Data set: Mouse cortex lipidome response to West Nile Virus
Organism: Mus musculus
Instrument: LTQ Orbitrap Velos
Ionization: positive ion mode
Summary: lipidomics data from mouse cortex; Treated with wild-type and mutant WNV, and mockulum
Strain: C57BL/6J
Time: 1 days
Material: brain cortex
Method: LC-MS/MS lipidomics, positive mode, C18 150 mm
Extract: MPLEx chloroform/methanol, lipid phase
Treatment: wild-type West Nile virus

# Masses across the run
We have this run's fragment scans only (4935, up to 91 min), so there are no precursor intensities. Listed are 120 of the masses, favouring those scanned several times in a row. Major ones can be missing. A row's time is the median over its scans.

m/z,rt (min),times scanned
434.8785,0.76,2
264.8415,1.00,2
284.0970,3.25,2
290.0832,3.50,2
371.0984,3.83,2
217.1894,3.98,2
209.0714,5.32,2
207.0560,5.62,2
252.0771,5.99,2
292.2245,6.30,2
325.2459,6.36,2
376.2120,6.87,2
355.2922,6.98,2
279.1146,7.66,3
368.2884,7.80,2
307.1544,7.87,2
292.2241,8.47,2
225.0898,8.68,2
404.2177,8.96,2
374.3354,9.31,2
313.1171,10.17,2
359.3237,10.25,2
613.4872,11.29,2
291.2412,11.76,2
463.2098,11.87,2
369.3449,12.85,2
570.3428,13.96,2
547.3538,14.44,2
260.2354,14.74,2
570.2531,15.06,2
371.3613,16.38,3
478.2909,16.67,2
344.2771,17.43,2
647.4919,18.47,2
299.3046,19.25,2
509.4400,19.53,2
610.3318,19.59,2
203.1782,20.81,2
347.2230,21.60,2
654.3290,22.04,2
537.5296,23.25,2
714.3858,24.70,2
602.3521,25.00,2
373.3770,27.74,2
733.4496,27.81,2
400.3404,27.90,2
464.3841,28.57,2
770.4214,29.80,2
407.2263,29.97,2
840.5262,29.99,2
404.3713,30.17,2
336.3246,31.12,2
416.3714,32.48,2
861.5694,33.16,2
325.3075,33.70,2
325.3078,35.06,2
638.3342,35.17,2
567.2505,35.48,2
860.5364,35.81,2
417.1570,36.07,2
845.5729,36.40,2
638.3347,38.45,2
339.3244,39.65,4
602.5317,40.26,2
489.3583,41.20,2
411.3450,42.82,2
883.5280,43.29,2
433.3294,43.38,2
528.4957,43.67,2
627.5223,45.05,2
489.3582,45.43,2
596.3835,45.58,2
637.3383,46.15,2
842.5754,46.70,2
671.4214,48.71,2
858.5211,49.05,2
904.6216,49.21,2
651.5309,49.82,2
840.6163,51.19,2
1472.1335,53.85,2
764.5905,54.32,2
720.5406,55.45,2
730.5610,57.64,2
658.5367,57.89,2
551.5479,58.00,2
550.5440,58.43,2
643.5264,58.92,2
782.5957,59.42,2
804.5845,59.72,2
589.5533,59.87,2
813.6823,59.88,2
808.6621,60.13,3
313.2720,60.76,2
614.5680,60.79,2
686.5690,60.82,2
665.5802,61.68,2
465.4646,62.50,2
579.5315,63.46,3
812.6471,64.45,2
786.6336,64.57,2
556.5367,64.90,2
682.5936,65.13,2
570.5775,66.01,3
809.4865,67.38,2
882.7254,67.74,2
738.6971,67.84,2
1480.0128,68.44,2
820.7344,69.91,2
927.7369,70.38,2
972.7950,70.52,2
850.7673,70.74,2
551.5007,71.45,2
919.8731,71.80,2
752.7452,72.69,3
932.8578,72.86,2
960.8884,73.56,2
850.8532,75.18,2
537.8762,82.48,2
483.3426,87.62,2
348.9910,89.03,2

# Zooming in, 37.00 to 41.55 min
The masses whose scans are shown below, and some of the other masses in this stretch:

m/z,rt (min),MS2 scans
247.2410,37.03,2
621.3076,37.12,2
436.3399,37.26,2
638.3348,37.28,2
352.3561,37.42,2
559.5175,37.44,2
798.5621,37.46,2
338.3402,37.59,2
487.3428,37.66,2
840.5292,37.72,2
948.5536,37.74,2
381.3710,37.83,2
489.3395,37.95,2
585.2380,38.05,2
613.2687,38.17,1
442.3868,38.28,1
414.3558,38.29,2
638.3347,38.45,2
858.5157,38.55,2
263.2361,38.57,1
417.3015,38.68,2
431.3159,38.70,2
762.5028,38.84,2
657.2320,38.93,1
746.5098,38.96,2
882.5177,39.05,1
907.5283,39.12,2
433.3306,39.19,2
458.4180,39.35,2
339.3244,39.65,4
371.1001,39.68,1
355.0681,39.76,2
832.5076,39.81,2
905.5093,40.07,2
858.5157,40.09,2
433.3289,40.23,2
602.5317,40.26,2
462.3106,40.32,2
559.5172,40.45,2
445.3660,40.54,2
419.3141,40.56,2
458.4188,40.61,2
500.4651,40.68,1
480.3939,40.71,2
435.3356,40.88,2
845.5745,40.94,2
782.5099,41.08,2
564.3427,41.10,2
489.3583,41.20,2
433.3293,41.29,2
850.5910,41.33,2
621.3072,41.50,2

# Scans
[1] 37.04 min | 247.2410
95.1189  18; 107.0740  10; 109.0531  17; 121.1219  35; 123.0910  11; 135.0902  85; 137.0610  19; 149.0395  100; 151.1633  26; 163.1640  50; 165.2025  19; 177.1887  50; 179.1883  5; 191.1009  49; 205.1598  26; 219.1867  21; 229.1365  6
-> The ion is C18H31+. This scan alone may not settle the call. Much of the strong signal is not assigned to this ion.

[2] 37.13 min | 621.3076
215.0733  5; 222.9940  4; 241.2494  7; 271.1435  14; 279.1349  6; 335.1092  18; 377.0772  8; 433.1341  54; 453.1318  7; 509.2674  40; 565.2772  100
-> The ion is C33H51O7P2+. This scan alone may not settle the call.

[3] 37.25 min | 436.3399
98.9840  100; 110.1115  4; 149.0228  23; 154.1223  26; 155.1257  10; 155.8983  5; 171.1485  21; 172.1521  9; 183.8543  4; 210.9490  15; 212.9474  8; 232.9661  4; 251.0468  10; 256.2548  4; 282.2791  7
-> Tentative composition C26H46NO4+. This scan alone may not settle the call. Much of the strong signal is not assigned to this ion.

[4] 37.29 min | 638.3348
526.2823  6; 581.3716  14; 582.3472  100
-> Tentative composition C33H54NO7P2+. Another ion of the same compound would help confirm this.
Assigned peaks:
  m/z 582.3472 C31H54NO5P2+ (loss of C2O2)
  m/z 526.2823 C27H46NO5P2+

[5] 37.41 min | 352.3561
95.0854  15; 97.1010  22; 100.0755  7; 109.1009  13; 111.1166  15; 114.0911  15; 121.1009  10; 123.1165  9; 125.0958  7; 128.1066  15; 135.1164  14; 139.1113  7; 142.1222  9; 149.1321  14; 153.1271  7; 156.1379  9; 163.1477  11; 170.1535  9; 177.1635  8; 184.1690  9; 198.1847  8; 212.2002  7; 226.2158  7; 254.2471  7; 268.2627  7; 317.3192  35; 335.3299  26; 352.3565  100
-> Tentatively the lipid FA 23:1 amide (C23H45NO, [M+H]+).
Assigned peaks:
  m/z 352.3565 C23H46NO+ (precursor)
  m/z 335.3299 C23H43O+ (loss of NH3)
  m/z 317.3192 C23H41+ (loss of H2O + NH3)
  m/z 268.2627 C17H34NO+ (loss of C6H12)
  m/z 254.2471 C16H32NO+ (loss of C7H14)
  m/z 226.2158 C14H28NO+
  m/z 212.2002 C13H26NO+
  m/z 198.1847 C12H24NO+
  m/z 184.1690 C11H22NO+
  m/z 177.1635 C13H21+
  m/z 170.1535 C10H20NO+
  m/z 163.1477 C12H19+
  m/z 156.1379 C9H18NO+
  m/z 153.1271 C10H17O+
  m/z 149.1321 C11H17+
  m/z 142.1222 C8H16NO+
  m/z 139.1113 C9H15O+
  m/z 135.1164 C10H15+
  m/z 128.1066 C7H14NO+
  m/z 125.0958 C8H13O+
  m/z 123.1165 C9H15+
  m/z 121.1009 C9H13+
  m/z 114.0911 C6H12NO+
  m/z 111.1166 C8H15+
  m/z 109.1009 C8H13+
  m/z 100.0755 C5H10NO+
  m/z 97.1010 C7H13+
  m/z 95.0854 C7H11+

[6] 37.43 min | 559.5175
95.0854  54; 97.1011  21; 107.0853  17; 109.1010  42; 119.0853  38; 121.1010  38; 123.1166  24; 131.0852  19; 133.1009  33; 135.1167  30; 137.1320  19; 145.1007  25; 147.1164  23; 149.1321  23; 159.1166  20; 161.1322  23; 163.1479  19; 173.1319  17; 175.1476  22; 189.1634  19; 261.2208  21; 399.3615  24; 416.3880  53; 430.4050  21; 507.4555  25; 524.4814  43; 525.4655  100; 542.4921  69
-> Tentative composition C36H67N2O2+. Another ion of the same compound would help confirm this.
Assigned peaks:
  m/z 542.4921 C36H64NO2+ (loss of NH3)
  m/z 524.4814 C36H62NO+ (loss of H2O + NH3)
  m/z 430.4050 C29H52NO+
  m/z 416.3880 C28H50NO+
  m/z 399.3615 C28H47O+
  m/z 261.2208 C18H29O+
  m/z 189.1634 C14H21+
  m/z 175.1476 C13H19+
  m/z 173.1319 C13H17+
  m/z 163.1479 C12H19+
  m/z 161.1322 C12H17+
  m/z 159.1166 C12H15+
  m/z 149.1321 C11H17+
  m/z 147.1164 C11H15+
  m/z 145.1007 C11H13+
  m/z 137.1320 C10H17+
  m/z 135.1167 C10H15+
  m/z 133.1009 C10H13+
  m/z 131.0852 C10H11+
  m/z 123.1166 C9H15+
  m/z 121.1010 C9H13+
  m/z 119.0853 C9H11+
  m/z 109.1010 C8H13+
  m/z 107.0853 C8H11+
  m/z 97.1011 C7H13+
  m/z 95.0854 C7H11+

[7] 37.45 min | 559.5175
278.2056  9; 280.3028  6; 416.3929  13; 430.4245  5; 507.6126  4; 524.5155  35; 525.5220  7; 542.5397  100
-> Reads as inorganic or metal-containing ion.

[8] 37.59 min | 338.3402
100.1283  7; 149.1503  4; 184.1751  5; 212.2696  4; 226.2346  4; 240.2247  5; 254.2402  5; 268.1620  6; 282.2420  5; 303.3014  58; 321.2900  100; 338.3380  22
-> The ion is C22H44NO+. This scan alone may not settle the call. Much of the strong signal is not assigned to this ion.

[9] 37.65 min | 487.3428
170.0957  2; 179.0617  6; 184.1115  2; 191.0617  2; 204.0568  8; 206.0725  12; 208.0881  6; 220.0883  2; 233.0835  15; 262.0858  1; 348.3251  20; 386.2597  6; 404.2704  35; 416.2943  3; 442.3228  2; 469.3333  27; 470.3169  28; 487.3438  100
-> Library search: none. Tentative formulas, best first: C30H48ClN2O+ 0.32. Losses from the precursor: NH3 to 470.3169, H2O to 469.3333.

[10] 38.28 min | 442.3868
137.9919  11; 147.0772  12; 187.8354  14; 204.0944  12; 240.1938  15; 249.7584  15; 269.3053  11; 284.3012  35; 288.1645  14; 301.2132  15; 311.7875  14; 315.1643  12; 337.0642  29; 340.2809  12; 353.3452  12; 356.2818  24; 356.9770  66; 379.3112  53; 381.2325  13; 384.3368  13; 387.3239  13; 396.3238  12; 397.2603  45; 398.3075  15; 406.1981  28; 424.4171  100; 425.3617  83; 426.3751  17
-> Tentative composition C26H52NO4+.

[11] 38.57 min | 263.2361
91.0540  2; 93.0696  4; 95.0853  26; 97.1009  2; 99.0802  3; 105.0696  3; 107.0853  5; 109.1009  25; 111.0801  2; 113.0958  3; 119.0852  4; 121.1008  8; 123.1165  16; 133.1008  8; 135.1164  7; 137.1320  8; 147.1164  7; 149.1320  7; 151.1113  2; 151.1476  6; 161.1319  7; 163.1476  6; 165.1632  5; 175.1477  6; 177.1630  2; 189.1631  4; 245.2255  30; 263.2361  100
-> The ion is C18H31O+.
Assigned peaks:
  m/z 263.2361 C18H31O+ (precursor)
  m/z 245.2255 C18H29+ (loss of H2O)
  m/z 189.1631 C14H21+ (loss of C4H10O)
  m/z 177.1630 C13H21+ (loss of C5H10O)
  m/z 175.1477 C13H19+ (loss of C5H12O)
  m/z 165.1632 C12H21+ (loss of C6H10O)
  m/z 163.1476 C12H19+
  m/z 161.1319 C12H17+
  m/z 151.1476 C11H19+
  m/z 151.1113 C10H15O+
  m/z 149.1320 C11H17+
  m/z 147.1164 C11H15+
  m/z 137.1320 C10H17+
  m/z 135.1164 C10H15+
  m/z 133.1008 C10H13+
  m/z 123.1165 C9H15+
  m/z 121.1008 C9H13+
  m/z 119.0852 C9H11+
  m/z 113.0958 C7H13O+
  m/z 111.0801 C7H11O+
  m/z 109.1009 C8H13+
  m/z 107.0853 C8H11+
  m/z 105.0696 C8H9+
  m/z 99.0802 C6H11O+
  m/z 97.1009 C7H13+
  m/z 95.0853 C7H11+
  m/z 93.0696 C7H9+
  m/z 91.0540 C7H7+

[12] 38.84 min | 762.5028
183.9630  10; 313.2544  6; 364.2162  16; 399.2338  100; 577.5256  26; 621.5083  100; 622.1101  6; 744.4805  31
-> The ion is C43H73NO8P+. This scan alone may not settle the call.

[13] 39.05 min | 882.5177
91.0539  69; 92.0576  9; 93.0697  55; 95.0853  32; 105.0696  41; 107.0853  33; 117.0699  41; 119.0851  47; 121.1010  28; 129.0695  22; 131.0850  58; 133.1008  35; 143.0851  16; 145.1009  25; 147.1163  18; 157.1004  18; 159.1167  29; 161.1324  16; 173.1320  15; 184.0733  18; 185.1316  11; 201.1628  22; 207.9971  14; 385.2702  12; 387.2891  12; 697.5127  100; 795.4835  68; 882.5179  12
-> Tentative composition C50H77NO10P+.
Assigned peaks:
  m/z 882.5179 C50H77NO10P+ (precursor)
  m/z 387.2891 C25H39O3+
  m/z 385.2702 C18H42O6P+
  m/z 201.1628 C15H21+
  m/z 185.1316 C14H17+
  m/z 184.0733 C5H15NO4P+
  m/z 173.1320 C13H17+
  m/z 161.1324 C12H17+
  m/z 159.1167 C12H15+
  m/z 157.1004 C12H13+
  m/z 147.1163 C11H15+
  m/z 145.1009 C11H13+
  m/z 143.0851 C11H11+
  m/z 133.1008 C10H13+
  m/z 131.0850 C10H11+
  m/z 129.0695 C10H9+
  m/z 121.1010 C9H13+
  m/z 119.0851 C9H11+
  m/z 117.0699 C9H9+
  m/z 107.0853 C8H11+
  m/z 105.0696 C8H9+
  m/z 95.0853 C7H11+
  m/z 93.0697 C7H9+
  m/z 91.0539 C7H7+

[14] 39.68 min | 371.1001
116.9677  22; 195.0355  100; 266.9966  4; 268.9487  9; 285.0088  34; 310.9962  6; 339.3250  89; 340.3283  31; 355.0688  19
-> Reads as siloxane background ion. This scan alone may not settle the call.

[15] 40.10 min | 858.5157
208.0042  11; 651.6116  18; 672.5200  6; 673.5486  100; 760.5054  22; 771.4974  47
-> The ion is C46H78NNaO10P+. This scan alone may not settle the call.

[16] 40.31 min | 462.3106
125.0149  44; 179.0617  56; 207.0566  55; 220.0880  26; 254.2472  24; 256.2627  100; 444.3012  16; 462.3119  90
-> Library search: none. Tentative formulas, best first: C27H45NO3P+ 0.83; C28H45ClNO2+ 0.17. If right, neutral C27H44NO3P, [M+H]+. Losses from the precursor: H2O to 444.3012.

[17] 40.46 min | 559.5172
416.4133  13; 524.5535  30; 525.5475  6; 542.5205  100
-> Reads as inorganic or metal-containing ion.

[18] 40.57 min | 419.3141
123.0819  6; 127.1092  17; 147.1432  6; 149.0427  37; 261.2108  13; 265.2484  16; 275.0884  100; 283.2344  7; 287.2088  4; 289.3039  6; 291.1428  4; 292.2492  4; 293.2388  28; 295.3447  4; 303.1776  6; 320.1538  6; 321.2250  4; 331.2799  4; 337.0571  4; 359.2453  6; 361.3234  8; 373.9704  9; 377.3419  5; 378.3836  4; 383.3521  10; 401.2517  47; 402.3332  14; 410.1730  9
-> The ion is C26H43O4+. This scan alone may not settle the call. Much of the strong signal is not assigned to this ion.

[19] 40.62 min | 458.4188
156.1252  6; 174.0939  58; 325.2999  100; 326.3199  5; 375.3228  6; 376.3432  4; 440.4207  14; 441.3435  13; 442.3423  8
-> The ion is C27H56NO4+. This scan alone may not settle the call.

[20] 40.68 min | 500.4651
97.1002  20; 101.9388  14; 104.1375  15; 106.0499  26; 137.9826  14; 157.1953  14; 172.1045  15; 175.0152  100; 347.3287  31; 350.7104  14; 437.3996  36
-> Tentative composition C30H62NO4+. Much of the strong signal is not assigned to this ion.

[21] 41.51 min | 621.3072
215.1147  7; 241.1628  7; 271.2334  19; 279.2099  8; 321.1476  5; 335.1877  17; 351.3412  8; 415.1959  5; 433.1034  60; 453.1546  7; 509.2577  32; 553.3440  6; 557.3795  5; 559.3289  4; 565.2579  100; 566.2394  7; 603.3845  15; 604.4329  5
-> The ion is C33H51O7P2+. This scan alone may not settle the call.

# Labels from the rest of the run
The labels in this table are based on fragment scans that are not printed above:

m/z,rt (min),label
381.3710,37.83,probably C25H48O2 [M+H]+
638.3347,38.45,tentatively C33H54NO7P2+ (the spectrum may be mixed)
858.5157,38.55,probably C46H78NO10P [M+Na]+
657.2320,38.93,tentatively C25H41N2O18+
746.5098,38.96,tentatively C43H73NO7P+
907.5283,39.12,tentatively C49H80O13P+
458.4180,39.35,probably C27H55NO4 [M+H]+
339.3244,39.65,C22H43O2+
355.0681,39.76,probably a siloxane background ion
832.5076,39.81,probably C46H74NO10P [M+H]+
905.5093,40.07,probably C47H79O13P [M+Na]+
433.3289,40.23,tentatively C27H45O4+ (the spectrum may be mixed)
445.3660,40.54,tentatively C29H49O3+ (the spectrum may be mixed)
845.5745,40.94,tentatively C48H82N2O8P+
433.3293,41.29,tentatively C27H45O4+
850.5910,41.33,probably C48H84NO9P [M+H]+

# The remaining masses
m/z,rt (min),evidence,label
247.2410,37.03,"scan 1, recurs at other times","probably C18H31+ (the spectrum may be mixed) (perhaps background, or a peak's tail)"
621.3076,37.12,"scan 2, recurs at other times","probably C33H51O7P2+ (perhaps background, or a peak's tail)"
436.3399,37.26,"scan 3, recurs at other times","tentatively C26H46NO4+ (the spectrum may be mixed) (perhaps background, or a peak's tail)"
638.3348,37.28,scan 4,tentatively C33H54NO7P2+
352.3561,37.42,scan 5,"tentatively FA 23:1 amide, C23H45NO [M+H]+, usually a lab contaminant"
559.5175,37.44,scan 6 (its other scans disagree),tentatively C36H67N2O2+
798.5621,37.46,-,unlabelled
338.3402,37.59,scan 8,probably C22H44NO+ (the spectrum may be mixed)
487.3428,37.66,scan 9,unlabelled
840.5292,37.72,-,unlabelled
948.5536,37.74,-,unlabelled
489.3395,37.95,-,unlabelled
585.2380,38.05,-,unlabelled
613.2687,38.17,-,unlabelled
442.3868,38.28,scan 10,tentatively C26H52NO4+
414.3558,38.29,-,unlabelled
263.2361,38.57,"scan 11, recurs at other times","C18H31O+ (perhaps background, or a peak's tail)"
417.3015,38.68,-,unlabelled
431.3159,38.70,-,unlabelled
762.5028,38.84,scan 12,probably C43H73NO8P+
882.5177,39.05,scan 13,tentatively C50H77NO10P+
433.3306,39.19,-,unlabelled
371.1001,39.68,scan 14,probably a siloxane background ion
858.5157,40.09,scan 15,probably C46H78NNaO10P+
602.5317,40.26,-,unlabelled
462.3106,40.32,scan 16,unlabelled
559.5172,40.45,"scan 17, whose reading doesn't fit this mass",unlabelled
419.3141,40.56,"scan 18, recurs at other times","probably C26H43O4+ (the spectrum may be mixed) (perhaps background, or a peak's tail)"
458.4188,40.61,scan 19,probably C27H56NO4+
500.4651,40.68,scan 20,tentatively C30H62NO4+ (the spectrum may be mixed)
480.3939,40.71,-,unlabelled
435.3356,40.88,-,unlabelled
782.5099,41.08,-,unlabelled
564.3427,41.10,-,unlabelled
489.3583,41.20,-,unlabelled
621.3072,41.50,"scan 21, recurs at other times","probably C33H51O7P2+ (perhaps background, or a peak's tail)"